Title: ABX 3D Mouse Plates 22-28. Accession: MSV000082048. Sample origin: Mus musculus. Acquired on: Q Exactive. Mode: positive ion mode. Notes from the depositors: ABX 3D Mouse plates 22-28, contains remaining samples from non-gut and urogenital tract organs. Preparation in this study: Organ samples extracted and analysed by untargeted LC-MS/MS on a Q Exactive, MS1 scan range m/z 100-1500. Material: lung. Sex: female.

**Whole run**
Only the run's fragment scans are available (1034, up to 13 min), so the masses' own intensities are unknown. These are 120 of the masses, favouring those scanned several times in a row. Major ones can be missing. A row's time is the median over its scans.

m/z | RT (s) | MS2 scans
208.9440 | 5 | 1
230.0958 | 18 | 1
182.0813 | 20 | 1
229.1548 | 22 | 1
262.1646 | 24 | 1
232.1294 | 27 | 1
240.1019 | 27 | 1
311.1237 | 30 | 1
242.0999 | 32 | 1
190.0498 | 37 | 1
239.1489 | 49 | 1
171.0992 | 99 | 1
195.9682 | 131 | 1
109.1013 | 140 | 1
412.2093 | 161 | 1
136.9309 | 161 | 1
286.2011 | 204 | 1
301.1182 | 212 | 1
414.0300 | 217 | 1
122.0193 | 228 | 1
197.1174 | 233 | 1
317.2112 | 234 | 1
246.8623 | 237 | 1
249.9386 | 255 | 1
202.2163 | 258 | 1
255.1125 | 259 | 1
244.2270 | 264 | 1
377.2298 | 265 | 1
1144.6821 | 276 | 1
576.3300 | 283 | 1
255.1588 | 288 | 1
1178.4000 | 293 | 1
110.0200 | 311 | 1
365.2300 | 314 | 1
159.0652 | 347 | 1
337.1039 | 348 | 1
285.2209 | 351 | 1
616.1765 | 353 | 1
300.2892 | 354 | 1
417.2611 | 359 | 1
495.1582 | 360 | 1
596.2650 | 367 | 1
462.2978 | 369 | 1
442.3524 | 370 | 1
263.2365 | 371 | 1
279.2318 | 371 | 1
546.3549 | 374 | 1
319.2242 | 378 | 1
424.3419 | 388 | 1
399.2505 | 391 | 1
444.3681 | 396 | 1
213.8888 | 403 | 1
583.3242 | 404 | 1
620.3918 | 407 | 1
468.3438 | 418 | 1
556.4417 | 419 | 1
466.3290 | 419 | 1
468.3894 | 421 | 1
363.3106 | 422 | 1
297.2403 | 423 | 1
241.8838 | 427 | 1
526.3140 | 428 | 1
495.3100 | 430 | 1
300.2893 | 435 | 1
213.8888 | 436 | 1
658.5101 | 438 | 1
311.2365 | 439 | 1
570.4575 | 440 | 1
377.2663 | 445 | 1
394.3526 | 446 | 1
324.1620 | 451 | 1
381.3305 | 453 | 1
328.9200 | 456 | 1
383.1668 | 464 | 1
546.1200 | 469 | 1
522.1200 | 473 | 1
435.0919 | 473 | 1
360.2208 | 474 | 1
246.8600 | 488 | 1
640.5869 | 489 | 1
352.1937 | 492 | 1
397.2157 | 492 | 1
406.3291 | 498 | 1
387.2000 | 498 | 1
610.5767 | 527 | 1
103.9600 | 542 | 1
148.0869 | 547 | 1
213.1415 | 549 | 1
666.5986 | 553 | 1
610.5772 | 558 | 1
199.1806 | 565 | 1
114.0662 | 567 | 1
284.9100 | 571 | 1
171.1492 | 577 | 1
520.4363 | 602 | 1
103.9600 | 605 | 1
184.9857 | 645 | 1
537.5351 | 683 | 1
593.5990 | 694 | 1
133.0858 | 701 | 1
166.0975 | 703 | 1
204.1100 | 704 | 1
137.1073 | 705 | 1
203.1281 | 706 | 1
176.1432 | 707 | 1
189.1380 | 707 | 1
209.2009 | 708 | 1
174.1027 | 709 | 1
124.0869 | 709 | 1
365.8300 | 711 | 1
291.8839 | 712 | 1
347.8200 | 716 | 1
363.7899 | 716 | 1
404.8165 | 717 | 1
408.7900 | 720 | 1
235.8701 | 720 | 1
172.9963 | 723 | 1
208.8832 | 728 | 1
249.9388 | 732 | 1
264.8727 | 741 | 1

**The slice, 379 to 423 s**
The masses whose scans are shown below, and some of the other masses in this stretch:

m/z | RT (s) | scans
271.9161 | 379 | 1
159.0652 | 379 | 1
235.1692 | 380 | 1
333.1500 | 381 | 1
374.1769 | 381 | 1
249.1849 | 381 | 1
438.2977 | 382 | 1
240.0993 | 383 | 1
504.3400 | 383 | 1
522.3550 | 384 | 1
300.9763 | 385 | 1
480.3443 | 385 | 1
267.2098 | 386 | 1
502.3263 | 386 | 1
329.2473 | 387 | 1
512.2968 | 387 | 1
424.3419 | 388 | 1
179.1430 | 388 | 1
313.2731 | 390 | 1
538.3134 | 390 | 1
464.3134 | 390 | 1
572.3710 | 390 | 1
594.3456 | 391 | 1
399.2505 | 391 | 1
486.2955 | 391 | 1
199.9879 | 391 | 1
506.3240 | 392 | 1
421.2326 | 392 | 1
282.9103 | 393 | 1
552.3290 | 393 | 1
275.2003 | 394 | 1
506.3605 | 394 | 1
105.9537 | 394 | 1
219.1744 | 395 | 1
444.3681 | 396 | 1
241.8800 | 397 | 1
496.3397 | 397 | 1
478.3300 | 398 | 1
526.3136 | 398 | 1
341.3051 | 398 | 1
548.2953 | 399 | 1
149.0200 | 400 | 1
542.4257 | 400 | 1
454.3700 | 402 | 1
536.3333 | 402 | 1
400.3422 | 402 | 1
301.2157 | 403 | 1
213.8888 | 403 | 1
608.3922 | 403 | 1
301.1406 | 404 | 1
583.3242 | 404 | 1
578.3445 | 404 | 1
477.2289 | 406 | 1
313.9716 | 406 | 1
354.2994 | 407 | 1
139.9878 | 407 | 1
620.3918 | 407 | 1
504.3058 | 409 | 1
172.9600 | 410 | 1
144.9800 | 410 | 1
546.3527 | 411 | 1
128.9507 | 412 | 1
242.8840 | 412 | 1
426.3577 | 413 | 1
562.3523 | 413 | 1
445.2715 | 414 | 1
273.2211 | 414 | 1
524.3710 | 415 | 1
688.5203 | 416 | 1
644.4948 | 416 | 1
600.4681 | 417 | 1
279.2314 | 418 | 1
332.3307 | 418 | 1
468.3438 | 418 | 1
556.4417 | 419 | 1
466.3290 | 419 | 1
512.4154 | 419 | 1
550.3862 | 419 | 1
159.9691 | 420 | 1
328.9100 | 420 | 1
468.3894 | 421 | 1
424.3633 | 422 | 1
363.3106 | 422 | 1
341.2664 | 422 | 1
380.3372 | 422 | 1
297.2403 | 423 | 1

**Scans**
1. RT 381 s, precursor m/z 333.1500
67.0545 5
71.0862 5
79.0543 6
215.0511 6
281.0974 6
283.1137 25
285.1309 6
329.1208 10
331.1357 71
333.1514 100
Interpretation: By mass alone: 79.0543 C6H7+, 67.0545 C5H7+. Tentative formulas, best first: C10H25N2O10+ 0.12.

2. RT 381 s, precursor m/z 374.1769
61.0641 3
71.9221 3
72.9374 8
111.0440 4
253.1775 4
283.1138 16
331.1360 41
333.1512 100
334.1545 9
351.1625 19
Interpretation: Likely metal adduct ion.

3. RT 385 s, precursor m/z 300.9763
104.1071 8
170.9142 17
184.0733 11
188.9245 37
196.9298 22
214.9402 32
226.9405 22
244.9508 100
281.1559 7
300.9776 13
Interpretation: Likely inorganic or metal-containing ion.

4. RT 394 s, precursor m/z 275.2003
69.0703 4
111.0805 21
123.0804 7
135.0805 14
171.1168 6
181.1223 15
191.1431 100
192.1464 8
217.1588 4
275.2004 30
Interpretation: Composition C18H27O2+; not identified further.
Peaks: 69.0703 C5H9+; 111.0805 C7H11O+; 123.0804 C8H11O+; 135.0805 C9H11O+; 171.1168 C13H15+; 181.1223 C11H17O2+ (C7H10 lost); 191.1431 C13H19O+ (C5H8O lost); 275.2004 precursor

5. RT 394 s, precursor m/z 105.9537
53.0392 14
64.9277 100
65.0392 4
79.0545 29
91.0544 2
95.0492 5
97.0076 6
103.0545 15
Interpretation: Not annotated.

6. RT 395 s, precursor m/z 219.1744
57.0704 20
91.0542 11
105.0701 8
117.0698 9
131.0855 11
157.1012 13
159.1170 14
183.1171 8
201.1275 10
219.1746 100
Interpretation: Ion C15H23O+, likely [M+H]+ of C15H22O; structure open.
Peaks: 57.0704 C4H9+; 91.0542 C7H7+; 105.0701 C8H9+; 117.0698 C9H9+; 131.0855 C10H11+ (C5H12O lost); 157.1012 C12H13+; 159.1170 C12H15+ (C3H8O lost); 219.1746 precursor
Candidates for C15H22O [M+H]+, with the chance of each: 0.15 3,5-Di-tert-butylbenzaldehyde, CC(C)(C)c1cc(C=O)cc(C(C)(C)C)c1; 0.85 none of these

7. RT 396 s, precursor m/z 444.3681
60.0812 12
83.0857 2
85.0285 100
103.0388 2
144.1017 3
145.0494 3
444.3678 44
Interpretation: acylcarnitine; CAR 18:0;O; C25H49NO5; [M+H]+.
Peaks: 60.0812 C3H10N+; 85.0285 C4H5O2+; 444.3678 precursor

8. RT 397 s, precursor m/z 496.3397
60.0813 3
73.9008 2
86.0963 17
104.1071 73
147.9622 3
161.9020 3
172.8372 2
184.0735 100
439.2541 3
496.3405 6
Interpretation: Lipid: LPC 16:0 (C24H50NO7P, [M+H]+).
Peaks: 86.0963 C5H12N+; 104.1071 C5H14NO+; 184.0735 C5H15NO4P+; 496.3405 precursor

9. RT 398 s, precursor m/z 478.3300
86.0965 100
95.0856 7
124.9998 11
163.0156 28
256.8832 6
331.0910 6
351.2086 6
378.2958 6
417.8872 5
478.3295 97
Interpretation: Composition C24H49NO6P+; not identified further. Likely class: Glycerophospholipids.
Peaks: 86.0965 C5H12N+; 95.0856 C7H11+; 124.9998 C2H6O4P+; 163.0156 C5H8O4P+; 478.3295 precursor

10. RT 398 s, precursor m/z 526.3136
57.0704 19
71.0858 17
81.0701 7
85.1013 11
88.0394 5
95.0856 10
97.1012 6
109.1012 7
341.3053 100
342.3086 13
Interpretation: Composition C24H49NO9P+; not identified further.
Peaks: 57.0704 C4H9+; 71.0858 C5H11+; 81.0701 C6H9+; 85.1013 C6H13+; 88.0394 C3H6NO2+; 95.0856 C7H11+; 97.1012 C7H13+; 109.1012 C8H13+; 341.3053 C21H41O3+

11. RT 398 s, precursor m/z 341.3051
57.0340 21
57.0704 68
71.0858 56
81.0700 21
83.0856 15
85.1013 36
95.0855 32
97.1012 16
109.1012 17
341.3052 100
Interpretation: Composition C21H41O3+; not identified further. Likely class: Glycerolipids. Possibly formed in the source.
Peaks: 57.0340 C3H5O+; 57.0704 C4H9+; 71.0858 C5H11+; 81.0700 C6H9+; 83.0856 C6H11+; 85.1013 C6H13+; 95.0855 C7H11+; 97.1012 C7H13+; 109.1012 C8H13+; 341.3052 precursor

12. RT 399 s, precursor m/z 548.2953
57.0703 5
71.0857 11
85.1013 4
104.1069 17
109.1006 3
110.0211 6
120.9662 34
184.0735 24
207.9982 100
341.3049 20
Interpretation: Probably LPS 18:0, C24H48NO9P, as [M+Na]+.
Peaks: 57.0703 C4H9+; 71.0857 C5H11+; 104.1069 C5H14NO+; 110.0211 C3H5NNaO2+; 207.9982 C3H8NNaO6P+; 341.3049 C21H41O3+

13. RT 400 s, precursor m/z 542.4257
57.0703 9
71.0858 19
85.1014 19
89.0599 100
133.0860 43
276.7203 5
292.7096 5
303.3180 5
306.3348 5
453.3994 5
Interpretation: Tentatively CCCCCCCCCCCOCCOCCOCCOCCOCCOCCOCCOCCO or a related isomer (C27H56O9, [M+NH4]+). Likely class: Organooxygen compounds.
Peaks: 57.0703 C4H9+; 71.0858 C5H11+; 85.1014 C6H13+; 89.0599 C4H9O2+; 133.0860 C6H13O3+

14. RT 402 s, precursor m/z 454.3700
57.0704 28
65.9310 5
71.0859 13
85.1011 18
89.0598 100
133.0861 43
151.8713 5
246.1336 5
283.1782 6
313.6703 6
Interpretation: By mass alone: 133.0861 C6H13O3+, 89.0598 C4H9O2+, 85.1011 C6H13+, 71.0859 C5H11+, 57.0704 C4H9+.

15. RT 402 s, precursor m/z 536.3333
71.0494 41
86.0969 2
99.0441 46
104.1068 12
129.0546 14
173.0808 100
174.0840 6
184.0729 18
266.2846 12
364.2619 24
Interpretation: Composition C26H51NO8P+; not identified further. Likely class: Glycerophospholipids.
Peaks: 71.0494 C4H7O+; 99.0441 C5H7O2+; 104.1068 C5H14NO+; 129.0546 C6H9O3+; 173.0808 C8H13O4+; 184.0729 C5H15NO4P+; 266.2846 C18H36N+; 364.2619 C18H39NO4P+

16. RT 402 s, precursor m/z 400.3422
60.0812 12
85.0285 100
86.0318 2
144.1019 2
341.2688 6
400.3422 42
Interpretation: Composition C23H46NO4+; not identified further.
Peaks: 60.0812 C3H10N+; 85.0285 C4H5O2+; 341.2688 C20H37O4+ (C3H9N lost); 400.3422 precursor

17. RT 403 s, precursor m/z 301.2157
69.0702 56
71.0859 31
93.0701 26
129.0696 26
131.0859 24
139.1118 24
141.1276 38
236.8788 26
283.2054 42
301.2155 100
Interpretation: Composition C20H29O2+; not identified further.
Peaks: 69.0702 C5H9+; 71.0859 C5H11+; 93.0701 C7H9+; 129.0696 C10H9+; 131.0859 C10H11+; 139.1118 C9H15O+; 141.1276 C9H17O+; 283.2054 C20H27O+ (H2O lost); 301.2155 precursor

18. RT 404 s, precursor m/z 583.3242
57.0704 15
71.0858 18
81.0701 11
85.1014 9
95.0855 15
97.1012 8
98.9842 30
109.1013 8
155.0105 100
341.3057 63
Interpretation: Probably LPI 18:0, C27H53O12P, as [M+H-H2O]+.
Peaks: 57.0704 C4H9+; 71.0858 C5H11+; 81.0701 C6H9+; 85.1014 C6H13+; 95.0855 C7H11+; 97.1012 C7H13+; 98.9842 H4O4P+; 109.1013 C8H13+; 155.0105 C3H8O5P+; 341.3057 C21H41O3+

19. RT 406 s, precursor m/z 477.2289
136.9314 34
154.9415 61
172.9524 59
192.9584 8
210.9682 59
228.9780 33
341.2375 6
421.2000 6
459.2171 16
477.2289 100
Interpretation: No confident match or formula.

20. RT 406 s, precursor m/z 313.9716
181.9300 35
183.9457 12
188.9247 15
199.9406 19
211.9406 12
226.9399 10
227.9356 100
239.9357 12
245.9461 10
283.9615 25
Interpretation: Likely inorganic or metal-containing ion.

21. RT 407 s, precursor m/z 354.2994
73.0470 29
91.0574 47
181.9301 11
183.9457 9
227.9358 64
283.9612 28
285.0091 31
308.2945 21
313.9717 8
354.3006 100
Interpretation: Best ion formula, uncertain: C21H40NO3+. This scan alone may not settle the call. Much of the strong signal is not assigned to this ion.

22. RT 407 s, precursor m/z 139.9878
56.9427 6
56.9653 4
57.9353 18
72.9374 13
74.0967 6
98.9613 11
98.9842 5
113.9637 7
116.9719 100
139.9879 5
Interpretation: Reads as nickel adduct ion (NiC4H6N2+).

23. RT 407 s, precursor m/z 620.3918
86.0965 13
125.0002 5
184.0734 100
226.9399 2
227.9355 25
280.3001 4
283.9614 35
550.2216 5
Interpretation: Best ion formula, uncertain: C31H59NO9P+.
Peaks: 86.0965 C5H12N+; 125.0002 C2H6O4P+; 184.0734 C5H15NO4P+

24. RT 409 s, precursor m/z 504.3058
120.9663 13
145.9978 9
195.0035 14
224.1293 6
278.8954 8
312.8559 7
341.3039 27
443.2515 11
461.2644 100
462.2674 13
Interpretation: [M+Na]+ of LPE 18:0, C23H48NO7P.
Peaks: 145.9978 C2H6NNaO3P+; 195.0035 C3H9NaO6P+; 341.3039 C21H41O3+; 461.2644 C21H43NaO7P+ (C2H5N lost)

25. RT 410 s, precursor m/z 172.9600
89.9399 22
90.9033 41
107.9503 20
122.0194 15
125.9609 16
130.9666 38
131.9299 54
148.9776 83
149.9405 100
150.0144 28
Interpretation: Likely inorganic or metal-containing ion.

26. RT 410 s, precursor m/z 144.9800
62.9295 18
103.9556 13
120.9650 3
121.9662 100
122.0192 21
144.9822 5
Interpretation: Likely inorganic or metal-containing ion.

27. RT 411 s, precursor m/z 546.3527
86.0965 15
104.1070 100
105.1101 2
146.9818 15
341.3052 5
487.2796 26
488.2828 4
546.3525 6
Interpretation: Ion C26H54NNaO7P+, likely [M+Na]+ of C26H54NO7P; structure open. Likely class: Glycerophospholipids.
Peaks: 86.0965 C5H12N+; 104.1070 C5H14NO+; 146.9818 C2H5NaO4P+; 341.3052 C21H41O3+; 487.2796 C23H45NaO7P+ (C3H9N lost); 546.3525 precursor

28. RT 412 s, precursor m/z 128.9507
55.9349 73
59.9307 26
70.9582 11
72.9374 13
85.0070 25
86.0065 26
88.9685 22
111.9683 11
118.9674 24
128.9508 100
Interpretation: Likely inorganic or metal-containing ion.

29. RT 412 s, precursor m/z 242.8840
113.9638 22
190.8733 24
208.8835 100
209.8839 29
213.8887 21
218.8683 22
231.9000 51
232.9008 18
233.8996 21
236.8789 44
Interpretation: Likely inorganic or metal-containing ion.

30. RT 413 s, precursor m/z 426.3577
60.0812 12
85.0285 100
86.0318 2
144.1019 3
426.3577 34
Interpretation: Composition C25H48NO4+; not identified further. Likely class: Fatty Acyls.
Peaks: 60.0812 C3H10N+; 85.0285 C4H5O2+; 426.3577 precursor

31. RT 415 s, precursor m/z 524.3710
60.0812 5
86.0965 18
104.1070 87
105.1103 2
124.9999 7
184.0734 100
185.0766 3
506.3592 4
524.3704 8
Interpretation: Appears at about the same time as scan 27, and the two masses fit one molecule, C26H54NO7P, as [M+Na]+ there and [M+H]+ here. [M+H]+ of LPC 18:0, C26H54NO7P (rule-based lipid annotation).
Peaks: 60.0812 C3H10N+; 86.0965 C5H12N+; 104.1070 C5H14NO+; 124.9999 C2H6O4P+; 184.0734 C5H15NO4P+; 506.3592 C26H53NO6P+ (H2O lost); 524.3704 precursor

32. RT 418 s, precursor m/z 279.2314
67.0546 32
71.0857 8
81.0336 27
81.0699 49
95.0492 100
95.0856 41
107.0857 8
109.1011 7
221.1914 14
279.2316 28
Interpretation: Composition C18H31O2+; not identified further.
Peaks: 67.0546 C5H7+; 71.0857 C5H11+; 81.0336 C5H5O+; 81.0699 C6H9+; 95.0492 C6H7O+; 95.0856 C7H11+; 107.0857 C8H11+; 109.1011 C8H13+; 279.2316 precursor

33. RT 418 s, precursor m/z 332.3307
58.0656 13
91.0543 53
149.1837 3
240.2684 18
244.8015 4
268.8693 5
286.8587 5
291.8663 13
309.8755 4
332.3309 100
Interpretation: Likely Benzyl-dimethyl-tetradecylammonium, CCCCCCCCCCCCCC[N+](C)(C)Cc1ccccc1 or a close isomer (C23H42N, [M]+). Likely class: Benzene and substituted derivatives.
Peaks: 58.0656 C3H8N+; 91.0543 C7H7+; 240.2684 C16H34N+ (C7H8 lost); 332.3309 precursor

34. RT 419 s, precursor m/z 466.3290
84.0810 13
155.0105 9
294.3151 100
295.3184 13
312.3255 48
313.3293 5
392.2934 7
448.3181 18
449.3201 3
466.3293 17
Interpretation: Ion C23H49NO6P+, likely [M+H]+ of C23H48NO6P; structure open. Likely class: Glycerophospholipids.
Peaks: 84.0810 C5H10N+; 155.0105 C3H8O5P+; 294.3151 C20H40N+; 312.3255 C20H42NO+; 392.2934 C20H43NO4P+ (C3H6O2 lost); 448.3181 C23H47NO5P+ (H2O lost); 466.3293 precursor
Candidates for C23H48NO6P [M+H]+, with the chance of each: 0.09 CCCCCCCCC=CCCCCCCCCNCCOP(=O)(O)OCC(O)CO (in silico); 0.91 none of these

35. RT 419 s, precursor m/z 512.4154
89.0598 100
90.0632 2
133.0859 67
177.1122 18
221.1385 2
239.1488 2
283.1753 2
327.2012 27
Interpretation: Ion C26H58NO8+, likely [M+NH4]+ of C26H54O8; structure open. Likely class: Organooxygen compounds.
Peaks: 89.0598 C4H9O2+; 133.0859 C6H13O3+; 177.1122 C8H17O4+; 327.2012 C14H31O8+

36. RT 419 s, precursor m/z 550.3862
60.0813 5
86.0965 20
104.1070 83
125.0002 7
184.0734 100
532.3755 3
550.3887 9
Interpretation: lysophosphatidylcholine; LPC 20:1; C28H56NO7P; [M+H]+.
Peaks: 60.0813 C3H10N+; 86.0965 C5H12N+; 104.1070 C5H14NO+; 125.0002 C2H6O4P+; 184.0734 C5H15NO4P+; 550.3887 precursor

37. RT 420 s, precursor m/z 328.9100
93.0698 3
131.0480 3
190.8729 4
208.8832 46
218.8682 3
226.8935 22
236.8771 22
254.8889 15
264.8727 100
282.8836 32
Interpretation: Likely inorganic or metal-containing ion.

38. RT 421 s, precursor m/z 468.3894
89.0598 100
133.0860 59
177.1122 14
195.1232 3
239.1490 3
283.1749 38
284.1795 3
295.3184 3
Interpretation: Ion C24H54NO7+, likely [M+NH4]+ of C24H50O7; structure open. Likely class: Organooxygen compounds.
Peaks: 283.1749 C12H27O7+
Candidates for C24H50O7 [M+NH4]+, with the chance of each: 0.15 Hexaethylene glycol monododecyl ether, CCCCCCCCCCCCOCCOCCOCCOCCOCCOCCO; 0.05 CCCCCCCCCCC(C)OCCOCCOCCOCCOCCOCCO (in silico); 0.04 CCCCCCCC(CCCC)OCCOCCOCCOCCOCCOCCO; 0.76 none of these

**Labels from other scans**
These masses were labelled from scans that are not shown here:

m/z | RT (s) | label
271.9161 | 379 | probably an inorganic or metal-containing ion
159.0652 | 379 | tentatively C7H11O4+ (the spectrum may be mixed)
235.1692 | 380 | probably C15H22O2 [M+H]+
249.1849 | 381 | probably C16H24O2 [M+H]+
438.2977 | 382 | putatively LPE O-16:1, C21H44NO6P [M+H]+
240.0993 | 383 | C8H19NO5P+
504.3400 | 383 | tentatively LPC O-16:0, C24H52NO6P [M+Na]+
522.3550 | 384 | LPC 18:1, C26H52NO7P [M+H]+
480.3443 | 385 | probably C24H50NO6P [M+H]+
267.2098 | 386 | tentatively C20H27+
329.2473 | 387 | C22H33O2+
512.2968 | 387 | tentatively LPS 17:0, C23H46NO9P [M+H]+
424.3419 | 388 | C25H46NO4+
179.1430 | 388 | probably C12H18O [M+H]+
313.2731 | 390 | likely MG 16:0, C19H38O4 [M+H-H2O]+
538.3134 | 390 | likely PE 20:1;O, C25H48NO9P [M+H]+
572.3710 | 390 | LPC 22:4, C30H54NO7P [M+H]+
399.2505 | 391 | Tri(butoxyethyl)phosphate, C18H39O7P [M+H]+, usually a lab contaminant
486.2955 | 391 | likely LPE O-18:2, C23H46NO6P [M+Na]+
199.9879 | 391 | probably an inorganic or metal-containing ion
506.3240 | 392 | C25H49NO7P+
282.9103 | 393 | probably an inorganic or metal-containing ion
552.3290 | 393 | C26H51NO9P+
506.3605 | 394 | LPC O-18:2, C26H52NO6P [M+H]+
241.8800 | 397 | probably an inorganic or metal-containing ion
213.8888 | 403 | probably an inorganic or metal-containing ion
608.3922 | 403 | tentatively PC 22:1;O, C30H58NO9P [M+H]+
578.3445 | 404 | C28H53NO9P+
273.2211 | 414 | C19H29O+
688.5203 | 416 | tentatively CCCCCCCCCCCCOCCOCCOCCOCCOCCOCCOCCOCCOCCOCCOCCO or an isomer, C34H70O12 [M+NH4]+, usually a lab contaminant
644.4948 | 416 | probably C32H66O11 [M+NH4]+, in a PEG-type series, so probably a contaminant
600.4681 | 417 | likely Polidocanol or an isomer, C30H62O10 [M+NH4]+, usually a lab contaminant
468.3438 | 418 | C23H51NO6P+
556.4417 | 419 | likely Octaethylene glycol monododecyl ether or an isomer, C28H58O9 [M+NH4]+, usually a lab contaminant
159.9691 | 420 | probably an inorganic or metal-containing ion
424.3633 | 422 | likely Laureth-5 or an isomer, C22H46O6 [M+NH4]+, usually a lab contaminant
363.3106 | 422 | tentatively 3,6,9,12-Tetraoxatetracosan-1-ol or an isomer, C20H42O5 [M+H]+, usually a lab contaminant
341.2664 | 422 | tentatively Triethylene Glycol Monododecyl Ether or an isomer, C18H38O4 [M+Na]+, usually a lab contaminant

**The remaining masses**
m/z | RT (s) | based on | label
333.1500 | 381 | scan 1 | unlabelled
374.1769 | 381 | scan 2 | probably a metal adduct ion
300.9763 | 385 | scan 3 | probably an inorganic or metal-containing ion
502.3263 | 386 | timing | probably [M+Na]+ of the molecule that gives 480.3443 (C24H50NO6P)
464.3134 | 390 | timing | probably [M+H]+ of the molecule that gives 486.2955 (likely LPE O-18:2)
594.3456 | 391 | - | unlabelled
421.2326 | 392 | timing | probably [M+Na]+ of the molecule that gives 399.2505 (Tri(butoxyethyl)phosphate), usually a lab contaminant
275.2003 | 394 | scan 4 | C18H27O2+
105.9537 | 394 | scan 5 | unlabelled
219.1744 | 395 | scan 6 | probably C15H22O [M+H]+
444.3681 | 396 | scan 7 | CAR 18:0;O, C25H49NO5 [M+H]+
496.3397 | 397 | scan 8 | LPC 16:0, C24H50NO7P [M+H]+
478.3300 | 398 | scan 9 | C24H49NO6P+
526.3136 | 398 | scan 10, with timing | probably [M+H]+ of the molecule that gives 548.2953 (likely LPS 18:0)
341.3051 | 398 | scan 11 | C21H41O3+
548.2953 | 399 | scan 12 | likely LPS 18:0, C24H48NO9P [M+Na]+
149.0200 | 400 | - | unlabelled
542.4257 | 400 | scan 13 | tentatively CCCCCCCCCCCOCCOCCOCCOCCOCCOCCOCCOCCO or an isomer, C27H56O9 [M+NH4]+, usually a lab contaminant
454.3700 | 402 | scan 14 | unlabelled
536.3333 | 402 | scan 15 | C26H51NO8P+
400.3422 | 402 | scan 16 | C23H46NO4+
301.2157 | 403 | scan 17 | C20H29O2+
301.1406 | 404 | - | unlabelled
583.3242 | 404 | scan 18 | likely LPI 18:0, C27H53O12P [M+H-H2O]+
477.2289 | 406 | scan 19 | unlabelled
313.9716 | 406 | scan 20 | probably an inorganic or metal-containing ion
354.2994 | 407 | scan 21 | tentatively C21H40NO3+ (the spectrum may be mixed)
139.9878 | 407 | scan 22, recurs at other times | probably a nickel adduct ion (perhaps background, or a peak's tail)
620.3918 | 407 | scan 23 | tentatively C31H59NO9P+
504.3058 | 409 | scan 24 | LPE 18:0, C23H48NO7P [M+Na]+
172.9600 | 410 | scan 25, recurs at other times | probably an inorganic or metal-containing ion (perhaps background, or a peak's tail)
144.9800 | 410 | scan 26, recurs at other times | probably an inorganic or metal-containing ion (perhaps background, or a peak's tail)
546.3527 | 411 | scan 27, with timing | probably [M+Na]+ of the molecule that gives 524.3710 (LPC 18:0)
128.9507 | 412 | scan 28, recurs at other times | probably an inorganic or metal-containing ion (perhaps background, or a peak's tail)
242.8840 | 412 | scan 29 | probably an inorganic or metal-containing ion
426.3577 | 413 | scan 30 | C25H48NO4+
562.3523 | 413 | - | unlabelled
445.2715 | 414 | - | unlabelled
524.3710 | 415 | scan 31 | LPC 18:0, C26H54NO7P [M+H]+
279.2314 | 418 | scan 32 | C18H31O2+
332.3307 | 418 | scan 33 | likely Benzyl-dimethyl-tetradecylammonium or an isomer, C23H42N [M]+, usually a lab contaminant
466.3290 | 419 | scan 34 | probably C23H48NO6P [M+H]+
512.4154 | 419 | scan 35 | probably C26H54O8 [M+NH4]+, in a PEG-type series, so probably a contaminant
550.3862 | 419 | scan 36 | LPC 20:1, C28H56NO7P [M+H]+
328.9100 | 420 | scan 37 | probably an inorganic or metal-containing ion
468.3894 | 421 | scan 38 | probably C24H50O7 [M+NH4]+, in a PEG-type series, so probably a contaminant
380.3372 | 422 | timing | probably [M+NH4]+ of the molecule that gives 363.3106 (tentatively 3,6,9,12-Tetraoxatetracosan-1-ol or an isomer), usually a lab contaminant
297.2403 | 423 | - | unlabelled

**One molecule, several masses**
- At 385 s, 2 masses probably come from one molecule, C24H50NO6P: 480.3443 [M+H]+ and 502.3263 [M+Na]+.
- At 391 s, 2 masses probably come from one molecule, Tri(butoxyethyl)phosphate (C18H39O7P), usually a lab contaminant: 399.2505 [M+H]+ and 421.2326 [M+Na]+.
- At 391 s, 2 masses probably come from one molecule, likely LPE O-18:2 (C23H46NO6P): 486.2955 [M+Na]+ and 464.3134 [M+H]+.
- At 399 s, 2 masses probably come from one molecule, likely LPS 18:0 (C24H48NO9P): 548.2953 [M+Na]+ and 526.3136 [M+H]+.
- At 415 s, 2 masses probably come from one molecule, LPC 18:0 (C26H54NO7P): 524.3710 [M+H]+ and 546.3527 [M+Na]+.
- At 422 s, 2 masses probably come from one molecule, tentatively 3,6,9,12-Tetraoxatetracosan-1-ol or an isomer (C20H42O5), usually a lab contaminant: 363.3106 [M+H]+ and 380.3372 [M+NH4]+.